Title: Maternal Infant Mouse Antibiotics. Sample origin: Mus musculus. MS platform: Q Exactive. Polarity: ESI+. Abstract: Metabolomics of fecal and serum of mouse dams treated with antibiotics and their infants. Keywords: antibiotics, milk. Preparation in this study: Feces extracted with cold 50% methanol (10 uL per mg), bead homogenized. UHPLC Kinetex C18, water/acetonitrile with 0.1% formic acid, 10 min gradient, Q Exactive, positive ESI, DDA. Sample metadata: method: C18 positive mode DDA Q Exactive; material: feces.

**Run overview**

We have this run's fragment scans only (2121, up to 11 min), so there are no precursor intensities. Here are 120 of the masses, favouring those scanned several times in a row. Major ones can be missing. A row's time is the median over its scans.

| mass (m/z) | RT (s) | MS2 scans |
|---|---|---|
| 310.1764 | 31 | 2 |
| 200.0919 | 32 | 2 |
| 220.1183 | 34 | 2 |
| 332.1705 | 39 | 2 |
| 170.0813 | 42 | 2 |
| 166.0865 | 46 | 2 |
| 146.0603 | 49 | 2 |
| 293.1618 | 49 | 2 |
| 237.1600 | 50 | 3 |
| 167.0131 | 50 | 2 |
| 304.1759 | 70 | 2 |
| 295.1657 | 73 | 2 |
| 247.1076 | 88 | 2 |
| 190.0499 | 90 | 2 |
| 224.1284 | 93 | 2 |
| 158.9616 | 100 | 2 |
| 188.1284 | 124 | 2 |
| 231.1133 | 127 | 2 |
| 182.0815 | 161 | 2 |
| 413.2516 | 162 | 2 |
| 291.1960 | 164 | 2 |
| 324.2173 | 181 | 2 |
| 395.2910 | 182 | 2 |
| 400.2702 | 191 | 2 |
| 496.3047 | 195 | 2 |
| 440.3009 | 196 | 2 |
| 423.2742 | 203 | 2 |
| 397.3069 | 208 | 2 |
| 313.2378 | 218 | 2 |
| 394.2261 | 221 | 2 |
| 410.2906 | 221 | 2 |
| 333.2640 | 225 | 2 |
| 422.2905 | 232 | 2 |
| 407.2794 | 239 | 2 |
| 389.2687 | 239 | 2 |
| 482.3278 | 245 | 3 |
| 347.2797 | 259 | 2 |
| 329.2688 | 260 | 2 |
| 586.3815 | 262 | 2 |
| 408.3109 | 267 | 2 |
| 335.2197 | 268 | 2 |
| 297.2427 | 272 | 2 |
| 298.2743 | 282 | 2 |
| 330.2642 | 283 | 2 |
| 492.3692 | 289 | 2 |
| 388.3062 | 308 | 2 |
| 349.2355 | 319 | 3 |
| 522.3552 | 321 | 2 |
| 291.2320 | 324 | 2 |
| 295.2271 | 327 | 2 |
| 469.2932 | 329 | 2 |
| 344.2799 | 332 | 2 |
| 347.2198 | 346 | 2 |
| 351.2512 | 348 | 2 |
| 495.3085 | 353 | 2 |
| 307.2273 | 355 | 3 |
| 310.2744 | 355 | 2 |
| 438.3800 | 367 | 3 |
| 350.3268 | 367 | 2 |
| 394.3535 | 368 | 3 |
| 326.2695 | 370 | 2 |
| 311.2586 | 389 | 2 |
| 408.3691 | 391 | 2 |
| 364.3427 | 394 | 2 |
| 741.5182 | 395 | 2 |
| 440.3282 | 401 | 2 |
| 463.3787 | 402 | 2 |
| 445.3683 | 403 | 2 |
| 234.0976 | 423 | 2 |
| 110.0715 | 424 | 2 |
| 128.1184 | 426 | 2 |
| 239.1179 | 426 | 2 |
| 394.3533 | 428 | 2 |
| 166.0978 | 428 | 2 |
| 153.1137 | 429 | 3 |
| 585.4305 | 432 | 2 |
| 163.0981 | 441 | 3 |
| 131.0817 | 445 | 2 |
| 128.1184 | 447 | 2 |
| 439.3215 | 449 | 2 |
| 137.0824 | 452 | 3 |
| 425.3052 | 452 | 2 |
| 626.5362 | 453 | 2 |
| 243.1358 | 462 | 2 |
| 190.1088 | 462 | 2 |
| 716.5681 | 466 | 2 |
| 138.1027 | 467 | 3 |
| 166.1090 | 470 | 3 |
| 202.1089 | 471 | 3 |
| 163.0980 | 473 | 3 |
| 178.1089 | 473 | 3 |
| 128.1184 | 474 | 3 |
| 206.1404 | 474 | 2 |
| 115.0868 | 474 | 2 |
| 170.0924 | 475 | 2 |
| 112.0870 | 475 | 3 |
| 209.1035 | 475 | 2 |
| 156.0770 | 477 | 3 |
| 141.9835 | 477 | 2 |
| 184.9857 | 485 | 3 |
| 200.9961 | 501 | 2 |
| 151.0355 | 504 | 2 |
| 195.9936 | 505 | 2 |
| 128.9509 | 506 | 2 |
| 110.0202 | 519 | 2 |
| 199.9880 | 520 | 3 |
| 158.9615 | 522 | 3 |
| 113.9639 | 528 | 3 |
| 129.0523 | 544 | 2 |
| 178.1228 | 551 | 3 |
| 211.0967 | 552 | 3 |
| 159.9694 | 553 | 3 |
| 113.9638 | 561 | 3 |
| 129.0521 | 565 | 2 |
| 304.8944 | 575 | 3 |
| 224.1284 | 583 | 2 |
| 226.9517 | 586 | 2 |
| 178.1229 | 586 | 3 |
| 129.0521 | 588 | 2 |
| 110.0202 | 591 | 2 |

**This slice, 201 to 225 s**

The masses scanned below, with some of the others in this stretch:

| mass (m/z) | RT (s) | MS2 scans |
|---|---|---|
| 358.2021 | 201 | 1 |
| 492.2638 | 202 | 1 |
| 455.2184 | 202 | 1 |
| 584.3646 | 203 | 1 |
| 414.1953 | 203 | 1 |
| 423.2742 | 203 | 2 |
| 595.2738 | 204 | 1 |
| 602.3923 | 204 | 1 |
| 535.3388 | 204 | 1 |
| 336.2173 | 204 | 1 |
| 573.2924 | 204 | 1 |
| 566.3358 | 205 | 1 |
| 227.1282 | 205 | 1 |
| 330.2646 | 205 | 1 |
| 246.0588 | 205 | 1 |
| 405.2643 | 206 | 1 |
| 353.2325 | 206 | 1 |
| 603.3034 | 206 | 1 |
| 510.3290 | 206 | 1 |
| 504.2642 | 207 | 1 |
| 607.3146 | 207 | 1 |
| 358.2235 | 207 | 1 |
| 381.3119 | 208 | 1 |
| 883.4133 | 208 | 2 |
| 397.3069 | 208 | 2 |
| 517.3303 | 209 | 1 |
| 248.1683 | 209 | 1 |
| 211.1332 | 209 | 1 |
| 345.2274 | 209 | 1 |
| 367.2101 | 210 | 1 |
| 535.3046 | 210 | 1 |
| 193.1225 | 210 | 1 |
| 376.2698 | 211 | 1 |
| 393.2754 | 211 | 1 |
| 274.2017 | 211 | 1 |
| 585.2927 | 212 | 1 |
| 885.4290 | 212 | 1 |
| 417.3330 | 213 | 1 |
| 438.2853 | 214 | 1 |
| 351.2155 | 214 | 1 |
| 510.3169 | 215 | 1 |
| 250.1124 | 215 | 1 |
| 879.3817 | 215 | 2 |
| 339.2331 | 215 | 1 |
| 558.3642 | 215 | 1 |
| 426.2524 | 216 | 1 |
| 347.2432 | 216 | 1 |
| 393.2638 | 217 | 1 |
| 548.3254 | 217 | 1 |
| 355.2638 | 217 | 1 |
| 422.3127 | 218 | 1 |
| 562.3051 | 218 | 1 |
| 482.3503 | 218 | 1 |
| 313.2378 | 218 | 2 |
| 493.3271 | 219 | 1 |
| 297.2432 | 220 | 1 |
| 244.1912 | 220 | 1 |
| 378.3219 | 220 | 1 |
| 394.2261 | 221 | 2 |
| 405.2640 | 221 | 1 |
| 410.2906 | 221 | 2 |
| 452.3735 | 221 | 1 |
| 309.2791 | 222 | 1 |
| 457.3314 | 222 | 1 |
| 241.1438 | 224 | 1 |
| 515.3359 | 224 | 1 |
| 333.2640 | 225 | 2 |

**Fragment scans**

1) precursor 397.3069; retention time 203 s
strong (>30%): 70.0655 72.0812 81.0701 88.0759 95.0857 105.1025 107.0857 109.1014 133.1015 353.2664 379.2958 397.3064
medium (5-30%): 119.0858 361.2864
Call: Tentative composition C22H41N2O4+.
Assigned peaks:
  m/z 397.3064 C22H41N2O4+ (precursor)
  m/z 379.2958 C22H39N2O3+ (loss of H2O)
  m/z 361.2864 C22H37N2O2+ (loss of 2 H2O)
  m/z 119.0858 C9H11+
  m/z 109.1014 C8H13+
  m/z 107.0857 C8H11+
  m/z 105.1025 C4H13N2O+
  m/z 95.0857 C7H11+
  m/z 88.0759 C4H10NO+
  m/z 81.0701 C6H9+
  m/z 72.0812 C4H10N+
  m/z 70.0655 C4H8N+

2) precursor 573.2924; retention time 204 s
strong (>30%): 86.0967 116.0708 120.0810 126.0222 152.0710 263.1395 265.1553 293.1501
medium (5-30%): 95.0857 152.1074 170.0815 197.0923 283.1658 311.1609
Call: By mass alone: 170.0815 C8H12NO3+, 152.1074 C9H14NO+, 152.0710 C8H10NO2+, 120.0810 C8H10N+, 116.0708 C5H10NO2+, 95.0857 C7H11+, 86.0967 C5H12N+. Possible markers: 120.0810 (phenylalanine immonium), 86.0967 (leucine or isoleucine immonium).

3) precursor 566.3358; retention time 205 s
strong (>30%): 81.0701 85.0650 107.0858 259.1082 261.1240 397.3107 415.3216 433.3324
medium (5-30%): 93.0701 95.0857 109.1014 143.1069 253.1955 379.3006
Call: Tentative composition C27H52NO9S+. Likely class: Steroids and steroid derivatives.
Assigned peaks:
  m/z 253.1955 C19H25+
  m/z 143.1069 C8H15O2+
  m/z 109.1014 C8H13+
  m/z 107.0858 C8H11+
  m/z 95.0857 C7H11+
  m/z 93.0701 C7H9+
  m/z 85.0650 C5H9O+
  m/z 81.0701 C6H9+

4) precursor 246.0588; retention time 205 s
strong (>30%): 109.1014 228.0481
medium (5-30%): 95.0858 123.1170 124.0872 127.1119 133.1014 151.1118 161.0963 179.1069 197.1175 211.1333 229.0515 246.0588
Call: Precursor loses H2O to 228.0481.

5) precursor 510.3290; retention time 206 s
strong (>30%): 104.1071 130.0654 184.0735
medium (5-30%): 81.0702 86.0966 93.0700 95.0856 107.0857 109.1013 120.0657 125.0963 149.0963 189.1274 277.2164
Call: By mass alone: 149.0963 C10H13O+, 130.0654 C9H8N+, 125.0963 C8H13O+, 120.0657 C4H10NO3+, 109.1013 C8H13+, 107.0857 C8H11+, 104.1071 C5H14NO+, 95.0856 C7H11+, 93.0700 C7H9+, 86.0966 C5H12N+, 81.0702 C6H9+. Possible markers: 130.0654 (indole methylene), 104.1071 (choline).

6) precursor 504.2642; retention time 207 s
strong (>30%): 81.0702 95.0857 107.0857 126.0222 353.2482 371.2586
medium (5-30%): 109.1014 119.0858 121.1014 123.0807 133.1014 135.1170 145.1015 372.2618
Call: Composition C24H42NO8S+; not identified further. Likely class: Steroids and steroid derivatives.
Assigned peaks:
  m/z 145.1015 C11H13+
  m/z 123.0807 C8H11O+
  m/z 119.0858 C9H11+
  m/z 109.1014 C8H13+
  m/z 107.0857 C8H11+
  m/z 95.0857 C7H11+
  m/z 81.0702 C6H9+

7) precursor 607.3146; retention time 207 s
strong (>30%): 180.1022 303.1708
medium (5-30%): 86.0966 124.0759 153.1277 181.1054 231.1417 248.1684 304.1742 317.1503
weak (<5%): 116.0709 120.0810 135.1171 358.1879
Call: Ion C33H43N4O7+, likely [M+H]+ of C33H42N4O7; structure open. Likely class: Tetrapyrroles and derivatives.
Assigned peaks:
  m/z 317.1503 C17H21N2O4+
  m/z 303.1708 C17H23N2O3+
  m/z 180.1022 C10H14NO2+
  m/z 153.1277 C10H17O+
  m/z 124.0759 C7H10NO+
  m/z 86.0966 C5H12N+

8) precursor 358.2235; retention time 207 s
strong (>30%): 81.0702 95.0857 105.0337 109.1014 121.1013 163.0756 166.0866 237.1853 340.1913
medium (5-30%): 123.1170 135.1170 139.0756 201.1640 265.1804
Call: Formula candidates: C18H32NO6+, score 0.90. If right, neutral C18H31NO6, [M+H]+. Assuming C18H32NO6+: fragment formulas: 265.1804 C16H25O3+, 237.1853 C15H25O2+, 201.1640 C15H21+, 166.0866 C9H12NO2+, 163.0756 C10H11O2+, 139.0756 C8H11O2+, 123.1170 C9H15+, 109.1014 C8H13+, 105.0337 C7H5O+, 95.0857 C7H11+, 81.0702 C6H9+.

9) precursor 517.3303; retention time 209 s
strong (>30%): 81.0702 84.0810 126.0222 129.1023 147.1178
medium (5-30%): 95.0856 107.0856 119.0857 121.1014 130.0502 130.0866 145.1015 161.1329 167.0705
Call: Tentative composition C26H49N2O6S+. Likely class: Steroids and steroid derivatives.
Chance of each structure for C26H45NO6S [M+NH4]+:
  Taurodeoxycholic acid, CC(CCC(=O)NCCS(=O)(=O)O)C1CCC2C3CCC4CC(O)CCC4(C)C3CC(O)C12C (10%)
  CC(CCC(=O)NCCS(=O)(=O)O)C1CCC2C3C(O)CC4CCCCC4(C)C3CC(O)C12C (4%)
  not listed (86%)
Assigned peaks:
  m/z 167.0705 C9H11O3+
  m/z 161.1329 C12H17+
  m/z 147.1178 C11H15+
  m/z 145.1015 C11H13+
  m/z 130.0866 C6H12NO2+
  m/z 130.0502 C5H8NO3+
  m/z 129.1023 C6H13N2O+
  m/z 126.0222 C2H8NO3S+
  m/z 119.0857 C9H11+
  m/z 107.0856 C8H11+
  m/z 95.0856 C7H11+
  m/z 84.0810 C5H10N+
  m/z 81.0702 C6H9+

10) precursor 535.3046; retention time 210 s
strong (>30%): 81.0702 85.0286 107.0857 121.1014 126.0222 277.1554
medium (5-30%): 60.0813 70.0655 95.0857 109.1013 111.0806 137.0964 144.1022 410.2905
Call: Ion C25H47N2O8S+, likely [M+H]+ of C25H46N2O8S; structure open.
Chance of each structure for C25H46N2O8S [M+H]+:
  C[N+](C)(C)CC(CC(=O)[O-])OC(=O)CCCCCCCC=CCCCCCC(=O)NCCS(=O)(=O)O (in silico) (18%)
  not listed (82%)
Assigned peaks:
  m/z 410.2905 C23H40NO5+
  m/z 277.1554 C15H21N2O3+
  m/z 144.1022 C7H14NO2+
  m/z 137.0964 C9H13O+
  m/z 126.0222 C2H8NO3S+
  m/z 111.0806 C7H11O+
  m/z 109.1013 C8H13+
  m/z 107.0857 C8H11+
  m/z 95.0857 C7H11+
  m/z 85.0286 C4H5O2+
  m/z 81.0702 C6H9+
  m/z 70.0655 C4H8N+
  m/z 60.0813 C3H10N+

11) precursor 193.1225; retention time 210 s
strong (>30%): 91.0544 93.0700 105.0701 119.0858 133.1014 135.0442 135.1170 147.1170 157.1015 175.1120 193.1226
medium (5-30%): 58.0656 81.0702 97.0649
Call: Composition C12H17O2+; not identified further.
Assigned peaks:
  m/z 193.1226 C12H17O2+ (precursor)
  m/z 175.1120 C12H15O+ (loss of H2O)
  m/z 157.1015 C12H13+ (loss of 2 H2O)
  m/z 147.1170 C11H15+ (loss of CH2O2)
  m/z 135.0442 C8H7O2+ (loss of C4H10)
  m/z 119.0858 C9H11+ (loss of C3H6O2)
  m/z 105.0701 C8H9+ (loss of C4H8O2)
  m/z 97.0649 C6H9O+ (loss of C6H8O)
  m/z 93.0700 C7H9+
  m/z 91.0544 C7H7+
  m/z 81.0702 C6H9+

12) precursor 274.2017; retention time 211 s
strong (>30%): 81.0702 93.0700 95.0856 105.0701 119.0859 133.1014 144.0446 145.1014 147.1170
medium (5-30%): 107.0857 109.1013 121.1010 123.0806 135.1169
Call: Ion C14H28NO4+, likely [M+NH4]+ of C14H24O4; structure open.
Assigned peaks:
  m/z 147.1170 C11H15+
  m/z 145.1014 C11H13+
  m/z 123.0806 C8H11O+
  m/z 119.0859 C9H11+
  m/z 109.1013 C8H13+
  m/z 107.0857 C8H11+
  m/z 105.0701 C8H9+
  m/z 95.0856 C7H11+
  m/z 93.0700 C7H9+
  m/z 81.0702 C6H9+

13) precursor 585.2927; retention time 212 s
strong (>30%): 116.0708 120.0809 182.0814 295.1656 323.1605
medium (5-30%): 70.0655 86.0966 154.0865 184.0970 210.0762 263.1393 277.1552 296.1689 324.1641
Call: Ion C30H41N4O8+, likely [M+H]+ of C30H40N4O8; structure open.
Assigned peaks:
  m/z 323.1605 C16H23N2O5+
  m/z 295.1656 C15H23N2O4+
  m/z 277.1552 C15H21N2O3+
  m/z 263.1393 C14H19N2O3+
  m/z 210.0762 C10H12NO4+
  m/z 184.0970 C9H14NO3+
  m/z 182.0814 C9H12NO3+
  m/z 154.0865 C8H12NO2+
  m/z 120.0809 C8H10N+
  m/z 116.0708 C5H10NO2+
  m/z 86.0966 C5H12N+
  m/z 70.0655 C4H8N+

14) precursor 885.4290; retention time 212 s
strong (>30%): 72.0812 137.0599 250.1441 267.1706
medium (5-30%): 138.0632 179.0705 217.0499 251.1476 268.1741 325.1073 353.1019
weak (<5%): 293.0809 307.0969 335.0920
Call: By mass alone: 137.0599 C8H9O2+, 72.0812 C4H10N+.

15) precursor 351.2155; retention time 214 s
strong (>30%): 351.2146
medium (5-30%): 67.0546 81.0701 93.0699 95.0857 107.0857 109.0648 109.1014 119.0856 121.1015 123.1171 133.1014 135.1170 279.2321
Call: Tentative composition C18H32NaO5+.
Assigned peaks:
  m/z 351.2146 C18H32NaO5+ (precursor)
  m/z 123.1171 C9H15+
  m/z 119.0856 C9H11+
  m/z 109.1014 C8H13+
  m/z 109.0648 C7H9O+
  m/z 107.0857 C8H11+
  m/z 95.0857 C7H11+
  m/z 93.0699 C7H9+
  m/z 81.0701 C6H9+
  m/z 67.0546 C5H7+

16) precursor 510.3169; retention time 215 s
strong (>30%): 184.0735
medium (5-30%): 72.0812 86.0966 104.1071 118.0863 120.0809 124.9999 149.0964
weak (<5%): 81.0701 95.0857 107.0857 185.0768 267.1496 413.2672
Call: By mass alone: 149.0964 C10H13O+, 120.0809 C8H10N+, 118.0863 C5H12NO2+, 104.1071 C5H14NO+, 86.0966 C5H12N+, 72.0812 C4H10N+.

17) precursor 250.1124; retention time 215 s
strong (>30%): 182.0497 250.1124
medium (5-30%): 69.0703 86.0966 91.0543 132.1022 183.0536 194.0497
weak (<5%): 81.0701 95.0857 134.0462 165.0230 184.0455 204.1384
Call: Tentatively N-(3-methylbut-2-enyl)-2-methylsulfanyl-7H-purin-6-amine, CSc1nc(NCC=C(C)C)c2[nH]cnc2n1 (C11H15N5S, [M+H]+).
Chance of each structure for C11H15N5S [M+H]+:
  N-(3-methylbut-2-enyl)-2-methylsulfanyl-7H-purin-6-amine, CSc1nc(NCC=C(C)C)c2[nH]cnc2n1 (60%)
  not listed (40%)
Assigned peaks:
  m/z 250.1124 C11H16N5S+ (precursor)
  m/z 194.0497 C7H8N5S+ (loss of C4H8)
  m/z 182.0497 C6H8N5S+ (loss of C5H8)
  m/z 91.0543 C7H7+
  m/z 86.0966 C5H12N+
  m/z 69.0703 C5H9+

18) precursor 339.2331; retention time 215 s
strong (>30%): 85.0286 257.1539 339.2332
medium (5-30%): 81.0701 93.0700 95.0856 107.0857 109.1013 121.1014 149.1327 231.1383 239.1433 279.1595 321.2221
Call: Tentative composition C23H31O2+. This ion alone may not settle the call.
Assigned peaks:
  m/z 339.2332 C23H31O2+ (precursor)
  m/z 321.2221 C23H29O+ (loss of H2O)
  m/z 257.1539 C17H21O2+ (loss of C6H10)
  m/z 239.1433 C17H19O+
  m/z 231.1383 C15H19O2+
  m/z 149.1327 C11H17+
  m/z 109.1013 C8H13+
  m/z 107.0857 C8H11+
  m/z 95.0856 C7H11+
  m/z 93.0700 C7H9+
  m/z 85.0286 C4H5O2+
  m/z 81.0701 C6H9+

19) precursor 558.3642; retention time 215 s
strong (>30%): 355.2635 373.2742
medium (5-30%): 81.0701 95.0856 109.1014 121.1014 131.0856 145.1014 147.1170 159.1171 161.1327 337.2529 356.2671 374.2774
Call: Ion C29H52NO9+, likely [M+NH4]+ of C29H48O9; structure open. Some main peaks are unassigned, so the spectrum may be mixed.

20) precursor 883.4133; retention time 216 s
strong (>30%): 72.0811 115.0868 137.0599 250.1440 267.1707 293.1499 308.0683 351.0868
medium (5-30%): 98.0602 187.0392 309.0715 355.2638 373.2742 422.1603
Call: By mass alone: 137.0599 C8H9O2+, 115.0868 C5H11N2O+, 98.0602 C5H8NO+, 72.0811 C4H10N+.

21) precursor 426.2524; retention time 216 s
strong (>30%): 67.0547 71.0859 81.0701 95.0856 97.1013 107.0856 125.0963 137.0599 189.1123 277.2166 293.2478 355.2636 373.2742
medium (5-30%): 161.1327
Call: By mass alone: 161.1327 C12H17+, 137.0599 C8H9O2+, 125.0963 C8H13O+, 107.0856 C8H11+, 97.1013 C7H13+, 95.0856 C7H11+, 81.0701 C6H9+, 71.0859 C5H11+, 67.0547 C5H7+.

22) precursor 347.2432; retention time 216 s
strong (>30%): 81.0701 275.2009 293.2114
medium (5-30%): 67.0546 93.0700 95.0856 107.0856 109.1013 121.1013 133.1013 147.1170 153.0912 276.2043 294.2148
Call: Ion C18H35O6+, likely [M+H]+ of C18H34O6; structure open. Likely class: Fatty Acyls.
Assigned peaks:
  m/z 293.2114 C18H29O3+ (loss of 3 H2O)
  m/z 275.2009 C18H27O2+
  m/z 153.0912 C9H13O2+
  m/z 147.1170 C11H15+
  m/z 109.1013 C8H13+
  m/z 107.0856 C8H11+
  m/z 95.0856 C7H11+
  m/z 93.0700 C7H9+
  m/z 81.0701 C6H9+
  m/z 67.0546 C5H7+

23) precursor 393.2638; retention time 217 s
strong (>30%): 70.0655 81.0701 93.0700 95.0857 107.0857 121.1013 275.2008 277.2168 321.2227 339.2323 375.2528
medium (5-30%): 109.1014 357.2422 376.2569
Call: Precursor loses H2O to 375.2528, 2 H2O to 357.2422, 3 H2O to 339.2323. By mass alone: 109.1014 C8H13+, 107.0857 C8H11+, 95.0857 C7H11+, 93.0700 C7H9+, 81.0701 C6H9+, 70.0655 C4H8N+. Possible markers: 70.0655 (proline immonium).

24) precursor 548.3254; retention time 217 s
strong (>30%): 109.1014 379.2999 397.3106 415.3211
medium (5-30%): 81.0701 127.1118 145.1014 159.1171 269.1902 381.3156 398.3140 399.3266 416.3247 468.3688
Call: Composition C27H50NO8S+; not identified further. This scan alone may not settle the call.

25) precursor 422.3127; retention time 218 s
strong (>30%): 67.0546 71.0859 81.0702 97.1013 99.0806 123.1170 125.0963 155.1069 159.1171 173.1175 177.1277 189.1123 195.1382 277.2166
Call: Probably MG 18:1;O3, C21H40O7, as [M+NH4]+.
Assigned peaks:
  m/z 277.2166 C18H29O2+
  m/z 195.1382 C12H19O2+
  m/z 189.1123 C9H17O4+
  m/z 177.1277 C12H17O+
  m/z 173.1175 C9H17O3+
  m/z 159.1171 C12H15+
  m/z 155.1069 C9H15O2+
  m/z 125.0963 C8H13O+
  m/z 123.1170 C9H15+
  m/z 99.0806 C6H11O+
  m/z 97.1013 C7H13+
  m/z 81.0702 C6H9+
  m/z 71.0859 C5H11+
  m/z 67.0546 C5H7+

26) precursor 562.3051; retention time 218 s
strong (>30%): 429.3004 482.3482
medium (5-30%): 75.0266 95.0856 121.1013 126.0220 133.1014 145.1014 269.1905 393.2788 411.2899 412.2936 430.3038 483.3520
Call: Tentative composition C27H48NO9S+.

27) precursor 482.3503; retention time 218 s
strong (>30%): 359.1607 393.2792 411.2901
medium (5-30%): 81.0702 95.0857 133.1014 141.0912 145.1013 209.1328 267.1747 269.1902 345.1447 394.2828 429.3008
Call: Ion C27H48NO6+, likely [M+NH4]+ of C27H44O6; structure open. This scan alone may not settle the call.
Assigned peaks:
  m/z 429.3008 C27H41O4+ (loss of 2 H2O + NH3)
  m/z 411.2901 C27H39O3+
  m/z 393.2792 C27H37O2+
  m/z 209.1328 C16H17+
  m/z 145.1013 C11H13+
  m/z 141.0912 C8H13O2+
  m/z 95.0857 C7H11+
  m/z 81.0702 C6H9+

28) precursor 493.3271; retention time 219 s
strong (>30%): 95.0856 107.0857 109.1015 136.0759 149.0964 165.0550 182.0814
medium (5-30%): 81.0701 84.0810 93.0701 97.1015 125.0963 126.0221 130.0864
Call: Tentative composition C27H45N2O6+.
Assigned peaks:
  m/z 182.0814 C9H12NO3+
  m/z 165.0550 C9H9O3+
  m/z 149.0964 C10H13O+
  m/z 136.0759 C8H10NO+
  m/z 130.0864 C6H12NO2+
  m/z 125.0963 C8H13O+
  m/z 109.1015 C8H13+
  m/z 107.0857 C8H11+
  m/z 97.1015 C7H13+
  m/z 95.0856 C7H11+
  m/z 93.0701 C7H9+
  m/z 84.0810 C5H10N+
  m/z 81.0701 C6H9+

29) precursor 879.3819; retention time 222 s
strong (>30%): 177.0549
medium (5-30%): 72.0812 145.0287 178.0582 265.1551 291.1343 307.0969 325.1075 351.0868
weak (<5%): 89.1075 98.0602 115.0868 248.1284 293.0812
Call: Tentative composition C48H55N4O12+.
Assigned peaks:
  m/z 351.0868 C20H15O6+
  m/z 325.1075 C19H17O5+
  m/z 307.0969 C19H15O4+
  m/z 291.1343 C15H19N2O4+
  m/z 265.1551 C14H21N2O3+
  m/z 248.1284 C14H18NO3+
  m/z 177.0549 C10H9O3+
  m/z 145.0287 C9H5O2+
  m/z 115.0868 C5H11N2O+
  m/z 72.0812 C4H10N+

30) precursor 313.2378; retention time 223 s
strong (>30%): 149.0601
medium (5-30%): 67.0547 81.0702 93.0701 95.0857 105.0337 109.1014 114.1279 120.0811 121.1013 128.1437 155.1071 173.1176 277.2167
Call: C18H33O4+ fits the precursor's mass; [M+H]+ of C18H32O4. Structure not assigned.
Assigned peaks:
  m/z 277.2167 C18H29O2+ (loss of 2 H2O)
  m/z 173.1176 C9H17O3+
  m/z 155.1071 C9H15O2+
  m/z 149.0601 C9H9O2+
  m/z 109.1014 C8H13+
  m/z 105.0337 C7H5O+
  m/z 95.0857 C7H11+
  m/z 93.0701 C7H9+
  m/z 81.0702 C6H9+
  m/z 67.0547 C5H7+

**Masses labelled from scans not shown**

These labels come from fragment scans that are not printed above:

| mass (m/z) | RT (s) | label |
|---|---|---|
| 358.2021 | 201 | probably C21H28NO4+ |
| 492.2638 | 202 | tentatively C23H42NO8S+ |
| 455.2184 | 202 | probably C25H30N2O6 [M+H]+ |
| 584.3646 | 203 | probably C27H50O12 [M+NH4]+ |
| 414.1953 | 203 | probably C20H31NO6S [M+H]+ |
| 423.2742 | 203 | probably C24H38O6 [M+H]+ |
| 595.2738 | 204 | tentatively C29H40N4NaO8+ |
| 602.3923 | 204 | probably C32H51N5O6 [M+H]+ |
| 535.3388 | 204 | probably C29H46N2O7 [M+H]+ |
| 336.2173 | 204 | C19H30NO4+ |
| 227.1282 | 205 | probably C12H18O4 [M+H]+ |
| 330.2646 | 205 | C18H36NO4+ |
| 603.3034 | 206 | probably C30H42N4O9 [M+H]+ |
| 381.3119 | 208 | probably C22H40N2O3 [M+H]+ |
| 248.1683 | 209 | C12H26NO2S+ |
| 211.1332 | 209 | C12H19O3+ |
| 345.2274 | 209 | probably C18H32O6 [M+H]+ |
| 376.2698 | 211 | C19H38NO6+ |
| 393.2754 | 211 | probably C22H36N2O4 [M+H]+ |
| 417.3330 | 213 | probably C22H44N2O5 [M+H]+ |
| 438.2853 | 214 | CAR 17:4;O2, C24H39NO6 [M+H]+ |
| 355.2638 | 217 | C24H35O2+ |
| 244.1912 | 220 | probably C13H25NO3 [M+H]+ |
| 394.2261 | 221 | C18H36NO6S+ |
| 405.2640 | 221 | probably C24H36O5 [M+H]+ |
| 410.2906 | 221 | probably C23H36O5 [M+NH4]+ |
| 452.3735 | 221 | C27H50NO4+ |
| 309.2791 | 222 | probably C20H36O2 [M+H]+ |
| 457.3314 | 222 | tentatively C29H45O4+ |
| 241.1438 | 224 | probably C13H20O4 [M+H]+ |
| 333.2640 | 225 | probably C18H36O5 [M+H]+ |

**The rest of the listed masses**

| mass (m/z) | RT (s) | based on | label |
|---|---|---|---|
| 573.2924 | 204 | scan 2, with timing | probably [M+K]+ of the molecule that gives 535.3388 (C29H46N2O7) |
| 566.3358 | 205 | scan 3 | tentatively C27H52NO9S+ |
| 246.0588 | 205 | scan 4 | unassigned |
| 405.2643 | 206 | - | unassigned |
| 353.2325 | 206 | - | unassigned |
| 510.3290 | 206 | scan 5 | unassigned |
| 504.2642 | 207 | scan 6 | C24H42NO8S+ |
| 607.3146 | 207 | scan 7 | probably C33H42N4O7 [M+H]+ |
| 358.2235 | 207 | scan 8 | unassigned |
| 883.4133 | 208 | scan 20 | unassigned |
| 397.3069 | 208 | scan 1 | tentatively C22H41N2O4+ |
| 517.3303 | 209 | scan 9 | tentatively C26H49N2O6S+ |
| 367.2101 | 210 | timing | probably [M+Na]+ of the molecule that gives 345.2274 (C18H32O6) |
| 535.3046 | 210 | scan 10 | probably C25H46N2O8S [M+H]+ |
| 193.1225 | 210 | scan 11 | C12H17O2+ |
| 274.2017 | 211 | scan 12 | probably C14H24O4 [M+NH4]+ |
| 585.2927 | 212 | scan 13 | probably C30H40N4O8 [M+H]+ |
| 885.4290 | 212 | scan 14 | unassigned |
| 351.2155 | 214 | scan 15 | tentatively C18H32NaO5+ |
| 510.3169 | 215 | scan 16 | unassigned |
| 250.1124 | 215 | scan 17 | tentatively N-(3-methylbut-2-enyl)-2-methylsulfanyl-7H-purin-6-amine, C11H15N5S [M+H]+ |
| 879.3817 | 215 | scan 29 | tentatively C48H55N4O12+ |
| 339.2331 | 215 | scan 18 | tentatively C23H31O2+ |
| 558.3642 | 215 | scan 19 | probably C29H48O9 [M+NH4]+ (the spectrum may be mixed) |
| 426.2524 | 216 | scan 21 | unassigned |
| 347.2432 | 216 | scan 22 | probably C18H34O6 [M+H]+ |
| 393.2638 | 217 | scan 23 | unassigned |
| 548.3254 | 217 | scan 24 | probably C27H50NO8S+ |
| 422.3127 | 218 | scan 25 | likely MG 18:1;O3, C21H40O7 [M+NH4]+ |
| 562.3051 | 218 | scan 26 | tentatively C27H48NO9S+ |
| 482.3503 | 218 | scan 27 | probably C27H44O6 [M+NH4]+ |
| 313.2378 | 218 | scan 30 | probably C18H32O4 [M+H]+ |
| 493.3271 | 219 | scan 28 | tentatively C27H45N2O6+ |
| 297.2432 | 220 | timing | probably [M+H-2H2O]+ of the molecule that gives 333.2640 (C18H36O5) |
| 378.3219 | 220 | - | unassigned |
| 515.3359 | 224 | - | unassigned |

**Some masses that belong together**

- At 204 s, 2 masses probably come from one molecule, C29H46N2O7: 535.3388 [M+H]+ and 573.2924 [M+K]+.
- At 209 s, 2 masses probably come from one molecule, C18H32O6: 345.2274 [M+H]+ and 367.2101 [M+Na]+.
- At 225 s, 2 masses probably come from one molecule, C18H36O5: 333.2640 [M+H]+ and 297.2432 [M+H-2H2O]+.